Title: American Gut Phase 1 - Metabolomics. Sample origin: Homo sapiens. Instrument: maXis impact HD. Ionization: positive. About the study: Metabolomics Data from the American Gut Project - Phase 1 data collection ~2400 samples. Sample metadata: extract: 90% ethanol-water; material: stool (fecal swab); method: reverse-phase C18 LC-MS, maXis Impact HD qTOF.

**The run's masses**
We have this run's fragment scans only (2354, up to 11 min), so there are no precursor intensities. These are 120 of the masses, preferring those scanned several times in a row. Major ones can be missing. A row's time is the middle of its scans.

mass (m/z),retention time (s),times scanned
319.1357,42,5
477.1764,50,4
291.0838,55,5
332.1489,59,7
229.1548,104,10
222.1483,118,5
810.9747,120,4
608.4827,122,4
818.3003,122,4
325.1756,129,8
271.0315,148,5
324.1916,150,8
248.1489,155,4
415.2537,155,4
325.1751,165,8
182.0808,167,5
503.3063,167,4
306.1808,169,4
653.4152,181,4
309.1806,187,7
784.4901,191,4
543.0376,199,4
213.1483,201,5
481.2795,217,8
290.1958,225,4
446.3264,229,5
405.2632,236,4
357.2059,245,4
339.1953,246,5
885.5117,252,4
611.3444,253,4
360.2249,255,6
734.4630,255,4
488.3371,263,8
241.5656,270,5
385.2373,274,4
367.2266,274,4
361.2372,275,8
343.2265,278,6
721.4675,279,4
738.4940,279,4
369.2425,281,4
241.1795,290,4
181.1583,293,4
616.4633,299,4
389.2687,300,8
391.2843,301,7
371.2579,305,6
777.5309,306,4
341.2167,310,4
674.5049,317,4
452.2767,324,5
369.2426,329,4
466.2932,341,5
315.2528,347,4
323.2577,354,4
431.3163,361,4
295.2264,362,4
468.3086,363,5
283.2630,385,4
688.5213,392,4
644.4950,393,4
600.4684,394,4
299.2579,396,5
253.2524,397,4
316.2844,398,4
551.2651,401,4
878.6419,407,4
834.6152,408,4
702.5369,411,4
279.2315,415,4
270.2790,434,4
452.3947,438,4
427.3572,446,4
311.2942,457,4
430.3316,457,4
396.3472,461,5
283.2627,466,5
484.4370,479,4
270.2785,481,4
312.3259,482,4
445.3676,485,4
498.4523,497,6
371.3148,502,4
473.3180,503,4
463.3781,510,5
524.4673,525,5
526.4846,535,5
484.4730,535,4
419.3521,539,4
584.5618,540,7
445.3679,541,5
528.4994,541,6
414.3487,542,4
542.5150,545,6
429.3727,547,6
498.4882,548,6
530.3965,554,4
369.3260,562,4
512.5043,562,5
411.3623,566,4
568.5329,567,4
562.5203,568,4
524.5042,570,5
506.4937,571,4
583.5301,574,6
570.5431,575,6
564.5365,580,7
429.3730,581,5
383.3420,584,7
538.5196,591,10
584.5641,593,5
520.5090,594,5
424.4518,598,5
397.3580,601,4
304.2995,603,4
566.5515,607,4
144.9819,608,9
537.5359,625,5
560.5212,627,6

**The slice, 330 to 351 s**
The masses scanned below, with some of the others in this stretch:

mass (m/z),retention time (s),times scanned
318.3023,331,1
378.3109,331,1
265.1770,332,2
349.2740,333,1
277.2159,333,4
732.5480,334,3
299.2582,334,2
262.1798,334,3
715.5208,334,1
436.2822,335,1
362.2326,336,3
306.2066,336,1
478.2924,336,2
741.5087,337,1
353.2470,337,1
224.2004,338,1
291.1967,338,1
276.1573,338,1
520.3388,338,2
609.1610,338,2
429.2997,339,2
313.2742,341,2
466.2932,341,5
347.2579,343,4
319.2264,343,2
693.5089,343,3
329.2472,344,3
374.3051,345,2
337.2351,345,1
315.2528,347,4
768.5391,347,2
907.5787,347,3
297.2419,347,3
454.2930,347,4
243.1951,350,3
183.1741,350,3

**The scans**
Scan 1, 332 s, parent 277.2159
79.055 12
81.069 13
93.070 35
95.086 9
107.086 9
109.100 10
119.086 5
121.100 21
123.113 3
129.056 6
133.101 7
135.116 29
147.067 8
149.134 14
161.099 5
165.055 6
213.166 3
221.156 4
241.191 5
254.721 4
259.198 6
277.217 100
Composition C18H29O2+; not identified further.
Peak formulas, by exact mass: 277.217: precursor; 135.116: C10H15+; 133.101: C10H13+; 121.100: C9H13+; 119.086: C9H11+; 107.086: C8H11+; 95.086: C7H11+; 93.070: C7H9+; 81.069: C6H9+

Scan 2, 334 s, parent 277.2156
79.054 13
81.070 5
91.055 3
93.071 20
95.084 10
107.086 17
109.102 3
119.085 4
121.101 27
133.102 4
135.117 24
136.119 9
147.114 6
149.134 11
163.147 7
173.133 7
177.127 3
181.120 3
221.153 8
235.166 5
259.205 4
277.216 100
Composition C18H29O2+; not identified further.
Peak formulas, by exact mass: 277.216: precursor; 259.205: C18H27O+ (loss of H2O); 221.153: C14H21O2+ (loss of C4H8); 177.127: C12H17O+; 173.133: C13H17+; 135.117: C10H15+; 133.102: C10H13+; 121.101: C9H13+; 119.085: C9H11+; 109.102: C8H13+; 107.086: C8H11+; 93.071: C7H9+; 91.055: C7H7+; 81.070: C6H9+; 79.054: C6H7+

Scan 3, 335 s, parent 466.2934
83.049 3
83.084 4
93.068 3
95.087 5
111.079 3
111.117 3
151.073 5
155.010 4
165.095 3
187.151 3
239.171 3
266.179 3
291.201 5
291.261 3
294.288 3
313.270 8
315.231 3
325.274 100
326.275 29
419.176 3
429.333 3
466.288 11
lysophosphatidylethanolamine; LPE 17:1; C22H44NO7P; [M+H]+.
Peak formulas, by exact mass: 466.288: precursor; 325.274: C20H37O3+; 155.010: C3H8O5P+

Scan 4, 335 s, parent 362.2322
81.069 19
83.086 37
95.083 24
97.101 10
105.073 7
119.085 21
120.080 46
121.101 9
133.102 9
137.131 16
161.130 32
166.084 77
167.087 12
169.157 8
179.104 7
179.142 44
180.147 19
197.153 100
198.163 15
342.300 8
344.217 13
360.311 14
By mass alone: 133.102 C10H13+, 121.101 C9H13+, 119.085 C9H11+, 97.101 C7H13+, 83.086 C6H11+, 81.069 C6H9+.

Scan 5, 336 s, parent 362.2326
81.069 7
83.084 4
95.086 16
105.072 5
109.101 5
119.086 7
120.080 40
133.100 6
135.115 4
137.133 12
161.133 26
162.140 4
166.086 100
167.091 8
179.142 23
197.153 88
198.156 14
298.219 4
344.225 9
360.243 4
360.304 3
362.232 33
Likely formula C21H31NO4 ([M+H]+, ion C21H32NO4+). Likely class: Carboxylic acids and derivatives.
Peak formulas, by exact mass: 362.232: precursor; 197.153: C12H21O2+; 179.142: C12H19O+; 166.086: C9H12NO2+; 137.133: C10H17+; 120.080: C8H10N+; 119.086: C9H11+; 109.101: C8H13+; 95.086: C7H11+; 81.069: C6H9+
Chance of each structure for C21H31NO4 [M+H]+: CCCCCCCCC(=O)CCC(=O)NC(Cc1ccccc1)C(=O)O (in silico), p=0.11; none of these, p=0.89

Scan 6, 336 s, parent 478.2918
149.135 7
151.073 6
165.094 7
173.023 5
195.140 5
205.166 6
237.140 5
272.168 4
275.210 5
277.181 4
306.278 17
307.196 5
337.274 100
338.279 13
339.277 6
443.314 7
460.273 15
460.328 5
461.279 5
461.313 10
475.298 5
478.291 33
Lipid: LPE 18:2 (C23H44NO7P, [M+H]+).
Peak formulas, by exact mass: 478.291: precursor; 337.274: C21H37O3+; 306.278: C20H36NO+

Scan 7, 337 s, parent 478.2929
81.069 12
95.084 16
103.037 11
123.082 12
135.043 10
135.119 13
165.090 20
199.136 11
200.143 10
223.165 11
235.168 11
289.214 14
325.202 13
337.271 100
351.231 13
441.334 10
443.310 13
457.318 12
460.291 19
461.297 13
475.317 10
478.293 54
lysophosphatidylethanolamine; LPE 18:2; C23H44NO7P; [M+H]+.
Peak formulas, by exact mass: 478.293: precursor; 200.143: C14H18N+; 199.136: C14H17N+•; 165.090: C10H13O2+

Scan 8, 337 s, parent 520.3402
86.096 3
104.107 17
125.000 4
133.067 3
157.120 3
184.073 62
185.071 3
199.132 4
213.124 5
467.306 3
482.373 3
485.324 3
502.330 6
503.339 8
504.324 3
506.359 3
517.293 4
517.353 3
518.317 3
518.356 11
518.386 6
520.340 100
Fragments are those of a lysophosphatidylcholine. Mass fits LPC 18:2, C26H50NO7P, as [M+H]+.
Peak formulas, by exact mass: 520.340: precursor; 502.330: C26H49NO6P+ (loss of H2O); 199.132: C11H19O3+; 184.073: C5H15NO4P+; 125.000: C2H6O4P+; 104.107: C5H14NO+; 86.096: C5H12N+

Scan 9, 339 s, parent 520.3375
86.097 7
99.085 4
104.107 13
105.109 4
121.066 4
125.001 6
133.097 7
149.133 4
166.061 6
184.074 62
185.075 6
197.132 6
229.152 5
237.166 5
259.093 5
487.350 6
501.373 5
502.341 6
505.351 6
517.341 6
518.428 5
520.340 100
[M+H]+ of LPC 18:2, C26H50NO7P (rule-based lipid annotation).
Peak formulas, by exact mass: 520.340: precursor; 259.093: C8H20O7P+; 197.132: C15H17+; 184.074: C5H15NO4P+; 166.061: C9H10O3+•; 121.066: C8H9O+; 104.107: C5H14NO+; 86.097: C5H12N+

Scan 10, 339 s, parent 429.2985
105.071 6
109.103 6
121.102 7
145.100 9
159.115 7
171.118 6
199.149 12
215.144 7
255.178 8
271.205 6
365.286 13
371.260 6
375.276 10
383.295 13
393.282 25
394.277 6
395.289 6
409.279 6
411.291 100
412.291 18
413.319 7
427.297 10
Composition C27H41O4+; not identified further.
Peak formulas, by exact mass: 411.291: C27H39O3+ (loss of H2O); 383.295: C26H39O2+ (loss of CH2O2); 271.205: C19H27O+; 199.149: C15H19+; 145.100: C11H13+; 121.102: C9H13+

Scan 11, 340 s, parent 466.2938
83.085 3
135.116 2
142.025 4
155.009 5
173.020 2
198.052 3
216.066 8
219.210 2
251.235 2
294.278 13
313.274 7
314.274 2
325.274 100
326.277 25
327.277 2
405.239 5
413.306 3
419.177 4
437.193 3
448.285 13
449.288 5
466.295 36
LPE 17:1, C22H44NO7P, [M+H]+; lysophosphatidylethanolamine by its class-specific fragments.
Peak formulas, by exact mass: 466.295: precursor; 405.239: C20H38O6P+ (loss of C2H7NO); 325.274: C20H37O3+; 313.274: C19H37O3+; 294.278: C19H36NO+; 155.009: C3H8O5P+

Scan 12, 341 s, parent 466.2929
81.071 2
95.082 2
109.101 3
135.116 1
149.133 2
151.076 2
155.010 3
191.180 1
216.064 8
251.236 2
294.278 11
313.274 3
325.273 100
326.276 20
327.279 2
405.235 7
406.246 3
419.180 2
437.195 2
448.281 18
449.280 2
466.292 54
Lipid: LPE 17:1 (C22H44NO7P, [M+H]+).
Peak formulas, by exact mass: 466.292: precursor; 448.281: C22H43NO6P+ (loss of H2O); 325.273: C20H37O3+; 294.278: C19H36NO+

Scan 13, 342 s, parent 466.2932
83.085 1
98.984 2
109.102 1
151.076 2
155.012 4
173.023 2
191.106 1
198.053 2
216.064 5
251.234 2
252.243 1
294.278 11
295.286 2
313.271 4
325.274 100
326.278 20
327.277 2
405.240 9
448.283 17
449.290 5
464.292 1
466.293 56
Lipid: LPE 17:1 (C22H44NO7P, [M+H]+).
Peak formulas, by exact mass: 466.293: precursor; 448.283: C22H43NO6P+ (loss of H2O); 405.240: C20H38O6P+ (loss of C2H7NO); 325.274: C20H37O3+; 294.278: C19H36NO+

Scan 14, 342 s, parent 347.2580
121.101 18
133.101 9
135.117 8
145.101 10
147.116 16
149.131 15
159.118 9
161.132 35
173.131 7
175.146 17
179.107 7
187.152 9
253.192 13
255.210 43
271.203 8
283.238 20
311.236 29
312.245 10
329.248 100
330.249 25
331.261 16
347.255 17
Level 3: related to the [M+H-H2O]+ ion of a known compound, CC(C=CC(=O)O)C1CCC2C3CCC4CC(O)CCC4(C)C3CC(O)C12C, with -C2H2 (-26.0157 Da). Ion formula C22H35O3+. The formula is firmer than the structure.
Peak formulas, by exact mass: 347.255: precursor; 329.248: C22H33O2+ (loss of H2O); 311.236: C22H31O+ (loss of 2 H2O); 255.210: C19H27+ (loss of C3H8O3); 173.131: C13H17+; 161.132: C12H17+; 147.116: C11H15+; 145.101: C11H13+; 135.117: C10H15+; 133.101: C10H13+; 121.101: C9H13+

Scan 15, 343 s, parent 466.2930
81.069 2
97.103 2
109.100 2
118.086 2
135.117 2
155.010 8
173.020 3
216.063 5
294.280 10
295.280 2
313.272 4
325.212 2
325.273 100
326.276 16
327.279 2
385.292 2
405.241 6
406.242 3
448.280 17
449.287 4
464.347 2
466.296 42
lysophosphatidylethanolamine; LPE 17:1; C22H44NO7P; [M+H]+.
Peak formulas, by exact mass: 466.296: precursor; 448.280: C22H43NO6P+ (loss of H2O); 405.241: C20H38O6P+ (loss of C2H7NO); 325.273: C20H37O3+; 313.272: C19H37O3+; 216.063: C5H15NO6P+; 155.010: C3H8O5P+

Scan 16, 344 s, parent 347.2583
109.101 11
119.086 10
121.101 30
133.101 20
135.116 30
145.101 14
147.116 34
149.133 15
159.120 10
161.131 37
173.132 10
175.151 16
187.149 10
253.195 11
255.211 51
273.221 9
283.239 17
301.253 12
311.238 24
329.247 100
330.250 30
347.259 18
Level 3: related to the [M+H-H2O]+ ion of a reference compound, CC(C=CC(=O)O)C1CCC2C3CCC4CC(O)CCC4(C)C3CC(O)C12C, with -C2H2 (-26.0157 Da). Ion formula C22H35O3+. The scaffold is a hypothesis.
Peak formulas, by exact mass: 347.259: precursor; 329.247: C22H33O2+ (loss of H2O); 301.253: C21H33O+ (loss of CH2O2); 255.211: C19H27+ (loss of C3H8O3); 253.195: C19H25+; 173.132: C13H17+; 161.131: C12H17+; 149.133: C11H17+; 147.116: C11H15+; 145.101: C11H13+; 135.116: C10H15+; 133.101: C10H13+; 121.101: C9H13+; 119.086: C9H11+; 109.101: C8H13+

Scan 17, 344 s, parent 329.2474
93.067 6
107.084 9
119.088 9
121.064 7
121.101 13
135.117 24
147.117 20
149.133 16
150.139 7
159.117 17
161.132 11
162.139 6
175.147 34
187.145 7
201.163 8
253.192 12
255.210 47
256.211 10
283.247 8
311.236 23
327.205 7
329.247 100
Composition C22H33O2+; not identified further. Likely class: Steroids and steroid derivatives.
Peak formulas, by exact mass: 329.247: precursor; 311.236: C22H31O+ (loss of H2O); 255.210: C19H27+ (loss of C3H6O2); 201.163: C15H21+; 161.132: C12H17+; 159.117: C12H15+; 147.117: C11H15+; 135.117: C10H15+; 121.101: C9H13+; 121.064: C8H9O+

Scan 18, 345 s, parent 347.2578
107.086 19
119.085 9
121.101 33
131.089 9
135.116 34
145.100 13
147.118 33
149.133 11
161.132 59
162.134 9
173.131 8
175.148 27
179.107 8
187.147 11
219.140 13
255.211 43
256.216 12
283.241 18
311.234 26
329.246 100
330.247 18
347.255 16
Composition C22H35O3+; not identified further. Likely class: Steroids and steroid derivatives.
Peak formulas, by exact mass: 347.255: precursor; 329.246: C22H33O2+ (loss of H2O); 283.241: C21H31+ (loss of CH2O2 + H2O); 255.211: C19H27+ (loss of C3H8O3); 179.107: C11H15O2+; 175.148: C13H19+; 161.132: C12H17+; 149.133: C11H17+; 147.118: C11H15+; 145.100: C11H13+; 135.116: C10H15+; 121.101: C9H13+; 119.085: C9H11+; 107.086: C8H11+

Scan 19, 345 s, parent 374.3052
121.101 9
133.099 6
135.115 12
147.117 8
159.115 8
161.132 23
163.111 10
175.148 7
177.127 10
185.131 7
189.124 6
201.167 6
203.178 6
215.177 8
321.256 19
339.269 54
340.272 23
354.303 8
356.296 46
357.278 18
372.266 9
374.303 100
Composition C24H40NO2+; not identified further. Likely class: Steroids and steroid derivatives.
Peak formulas, by exact mass: 374.303: precursor; 357.278: C24H37O2+ (loss of NH3); 356.296: C24H38NO+ (loss of H2O); 339.269: C24H35O+ (loss of H2O + NH3); 321.256: C24H33+ (loss of 2 H2O + NH3); 203.178: C15H23+; 177.127: C12H17O+; 175.148: C13H19+; 163.111: C11H15O+; 161.132: C12H17+; 147.117: C11H15+; 121.101: C9H13+
Chance of each structure: CC(CCC(N)=O)C1CCC2C3CC=C4CC(O)CCC4(C)C3CCC12C as [M+H]+, p=0.13; CC(CCC(N)=O)C1CCC2C3CC(O)C4CC(O)CCC4(C)C3CCC12C as [M+H-H2O]+ (in silico), p=0.03; CC(CCC(N)=O)C1CCC2C3C(O)CC4CC(O)CCC4(C)C3CCC12C as [M+H-H2O]+, p=0.03; none of these, p=0.81

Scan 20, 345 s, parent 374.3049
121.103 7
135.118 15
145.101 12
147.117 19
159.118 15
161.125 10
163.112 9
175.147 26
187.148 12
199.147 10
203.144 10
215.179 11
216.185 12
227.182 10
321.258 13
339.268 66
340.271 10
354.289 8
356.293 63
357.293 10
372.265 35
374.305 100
Composition C24H40NO2+; not identified further. Likely class: Steroids and steroid derivatives.
Peak formulas, by exact mass: 374.305: precursor; 356.293: C24H38NO+ (loss of H2O); 339.268: C24H35O+ (loss of H2O + NH3); 321.258: C24H33+ (loss of 2 H2O + NH3); 215.179: C16H23+; 187.148: C14H19+; 163.112: C11H15O+; 147.117: C11H15+; 145.101: C11H13+
Chance of each structure: CC(CCC(N)=O)C1CCC2C3CC=C4CC(O)CCC4(C)C3CCC12C as [M+H]+, p=0.37; CC(CCC(N)=O)C1CCC2C3CCC4CC(O)CCC4(C)C3CC(O)C12C as [M+H-H2O]+, p=0.21; CC(CCC(N)=O)C1CCC2C3=CCC4CC(O)CCC4(C)C3CCC21C as [M+H]+, p=0.10; none of these, p=0.32

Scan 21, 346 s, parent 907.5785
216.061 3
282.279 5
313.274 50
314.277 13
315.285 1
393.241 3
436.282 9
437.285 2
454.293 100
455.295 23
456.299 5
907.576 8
Composition C42H89N2O14P2+; not identified further. Likely class: Glycerophospholipids.
Peak formulas, by exact mass: 907.576: precursor; 436.282: C21H43NO6P+; 313.274: C19H37O3+; 282.279: C18H36NO+

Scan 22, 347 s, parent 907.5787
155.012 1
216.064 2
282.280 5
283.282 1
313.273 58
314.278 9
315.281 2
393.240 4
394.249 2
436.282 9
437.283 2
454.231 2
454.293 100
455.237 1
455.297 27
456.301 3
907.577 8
Composition C42H89N2O14P2+; not identified further. Likely class: Glycerophospholipids.
Peak formulas, by exact mass: 907.577: precursor; 313.273: C19H37O3+; 282.280: C18H36NO+

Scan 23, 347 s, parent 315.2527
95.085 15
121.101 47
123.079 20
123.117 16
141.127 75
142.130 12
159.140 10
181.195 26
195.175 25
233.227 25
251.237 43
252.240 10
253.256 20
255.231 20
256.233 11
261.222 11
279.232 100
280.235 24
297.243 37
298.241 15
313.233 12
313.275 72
Likely formula C18H34O4 ([M+H]+, ion C18H35O4+).
Peak formulas, by exact mass: 297.243: C18H33O3+ (loss of H2O); 279.232: C18H31O2+ (loss of 2 H2O); 261.222: C18H29O+ (loss of 3 H2O); 255.231: C16H31O2+ (loss of C2H4O2); 251.237: C17H31O+ (loss of CH2O2 + H2O); 233.227: C17H29+; 195.175: C13H23O+; 181.195: C13H25+; 141.127: C9H17O+; 123.117: C9H15+; 121.101: C9H13+; 95.085: C7H11+

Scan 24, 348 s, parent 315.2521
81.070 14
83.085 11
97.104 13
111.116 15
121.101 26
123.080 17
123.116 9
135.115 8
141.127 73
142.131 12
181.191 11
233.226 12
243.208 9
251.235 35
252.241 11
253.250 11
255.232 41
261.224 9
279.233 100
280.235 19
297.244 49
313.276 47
Likely formula C18H34O4 ([M+H]+, ion C18H35O4+).
Peak formulas, by exact mass: 279.233: C18H31O2+ (loss of 2 H2O); 255.232: C16H31O2+ (loss of C2H4O2); 233.226: C17H29+; 141.127: C9H17O+; 123.080: C8H11O+; 121.101: C9H13+; 111.116: C8H15+; 83.085: C6H11+; 81.070: C6H9+

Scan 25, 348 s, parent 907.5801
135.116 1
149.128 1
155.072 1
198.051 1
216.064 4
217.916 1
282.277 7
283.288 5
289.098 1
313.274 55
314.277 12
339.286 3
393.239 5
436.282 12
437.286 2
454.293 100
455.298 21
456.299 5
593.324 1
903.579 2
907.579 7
Composition C42H89N2O14P2+; not identified further. Likely class: Glycerophospholipids.
Peak formulas, by exact mass: 907.579: precursor; 436.282: C21H43NO6P+; 313.274: C19H37O3+

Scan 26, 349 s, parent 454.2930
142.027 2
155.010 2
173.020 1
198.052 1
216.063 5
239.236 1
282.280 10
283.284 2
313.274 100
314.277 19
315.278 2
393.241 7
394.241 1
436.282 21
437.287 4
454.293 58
lysophosphatidylethanolamine; LPE 16:0; C21H44NO7P; [M+H]+. Branching and the place of the chain on the backbone are not determined.
Peak formulas, by exact mass: 454.293: precursor; 436.282: C21H43NO6P+ (loss of H2O); 393.241: C19H38O6P+ (loss of C2H7NO); 313.274: C19H37O3+; 282.280: C18H36NO+; 216.063: C5H15NO6P+

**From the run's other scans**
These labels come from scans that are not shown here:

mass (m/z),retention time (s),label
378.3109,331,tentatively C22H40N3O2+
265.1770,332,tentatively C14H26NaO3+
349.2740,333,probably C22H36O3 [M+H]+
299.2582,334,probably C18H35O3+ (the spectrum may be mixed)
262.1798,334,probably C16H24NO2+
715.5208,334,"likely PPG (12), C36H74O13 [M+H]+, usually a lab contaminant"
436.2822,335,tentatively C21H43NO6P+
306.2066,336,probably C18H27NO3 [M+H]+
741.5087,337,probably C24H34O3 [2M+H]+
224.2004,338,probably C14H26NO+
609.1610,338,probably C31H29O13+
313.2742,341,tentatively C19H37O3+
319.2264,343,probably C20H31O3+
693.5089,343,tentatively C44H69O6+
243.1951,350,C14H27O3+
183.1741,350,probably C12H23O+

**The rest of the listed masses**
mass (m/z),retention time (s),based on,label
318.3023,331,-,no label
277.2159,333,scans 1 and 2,C18H29O2+
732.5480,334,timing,"probably [M+NH4]+ of the molecule that gives 715.5208 (likely PPG (12)), usually a lab contaminant"
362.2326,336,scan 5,probably C21H31NO4 [M+H]+
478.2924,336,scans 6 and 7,"LPE 18:2, C23H44NO7P [M+H]+"
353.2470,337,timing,probably [M+H-H2O]+ of the molecule that gives 741.5087 (C24H34O3)
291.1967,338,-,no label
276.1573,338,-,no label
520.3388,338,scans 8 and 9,"LPC 18:2, C26H50NO7P [M+H]+"
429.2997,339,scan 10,C27H41O4+
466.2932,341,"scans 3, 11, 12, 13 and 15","LPE 17:1, C22H44NO7P [M+H]+"
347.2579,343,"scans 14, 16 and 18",C22H35O3+
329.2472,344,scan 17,C22H33O2+
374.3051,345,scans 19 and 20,C24H40NO2+
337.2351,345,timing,probably [M+Na]+ of the molecule that gives 315.2528 (C18H34O4)
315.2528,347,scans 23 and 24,probably C18H34O4 [M+H]+
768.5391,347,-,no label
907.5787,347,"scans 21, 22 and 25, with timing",probably [2M+H]+ of the molecule that gives 454.2930 (LPE 16:0)
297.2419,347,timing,probably [M+H-H2O]+ of the molecule that gives 315.2528 (C18H34O4)
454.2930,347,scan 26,"LPE 16:0, C21H44NO7P [M+H]+"

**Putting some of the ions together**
- At 334 s, 2 masses probably come from one molecule, likely PPG (12) (C36H74O13), usually a lab contaminant: 715.5208 [M+H]+ and 732.5480 [M+NH4]+.
- At 337 s, 2 masses probably come from one molecule, C24H34O3: 741.5087 [2M+H]+ and 353.2470 [M+H-H2O]+.
- At 347 s, 3 masses probably come from one molecule, C18H34O4: 315.2528 [M+H]+, 337.2351 [M+Na]+ and 297.2419 [M+H-H2O]+.
- At 347 s, 2 masses probably come from one molecule, LPE 16:0 (C21H44NO7P): 454.2930 [M+H]+ and 907.5787 [2M+H]+.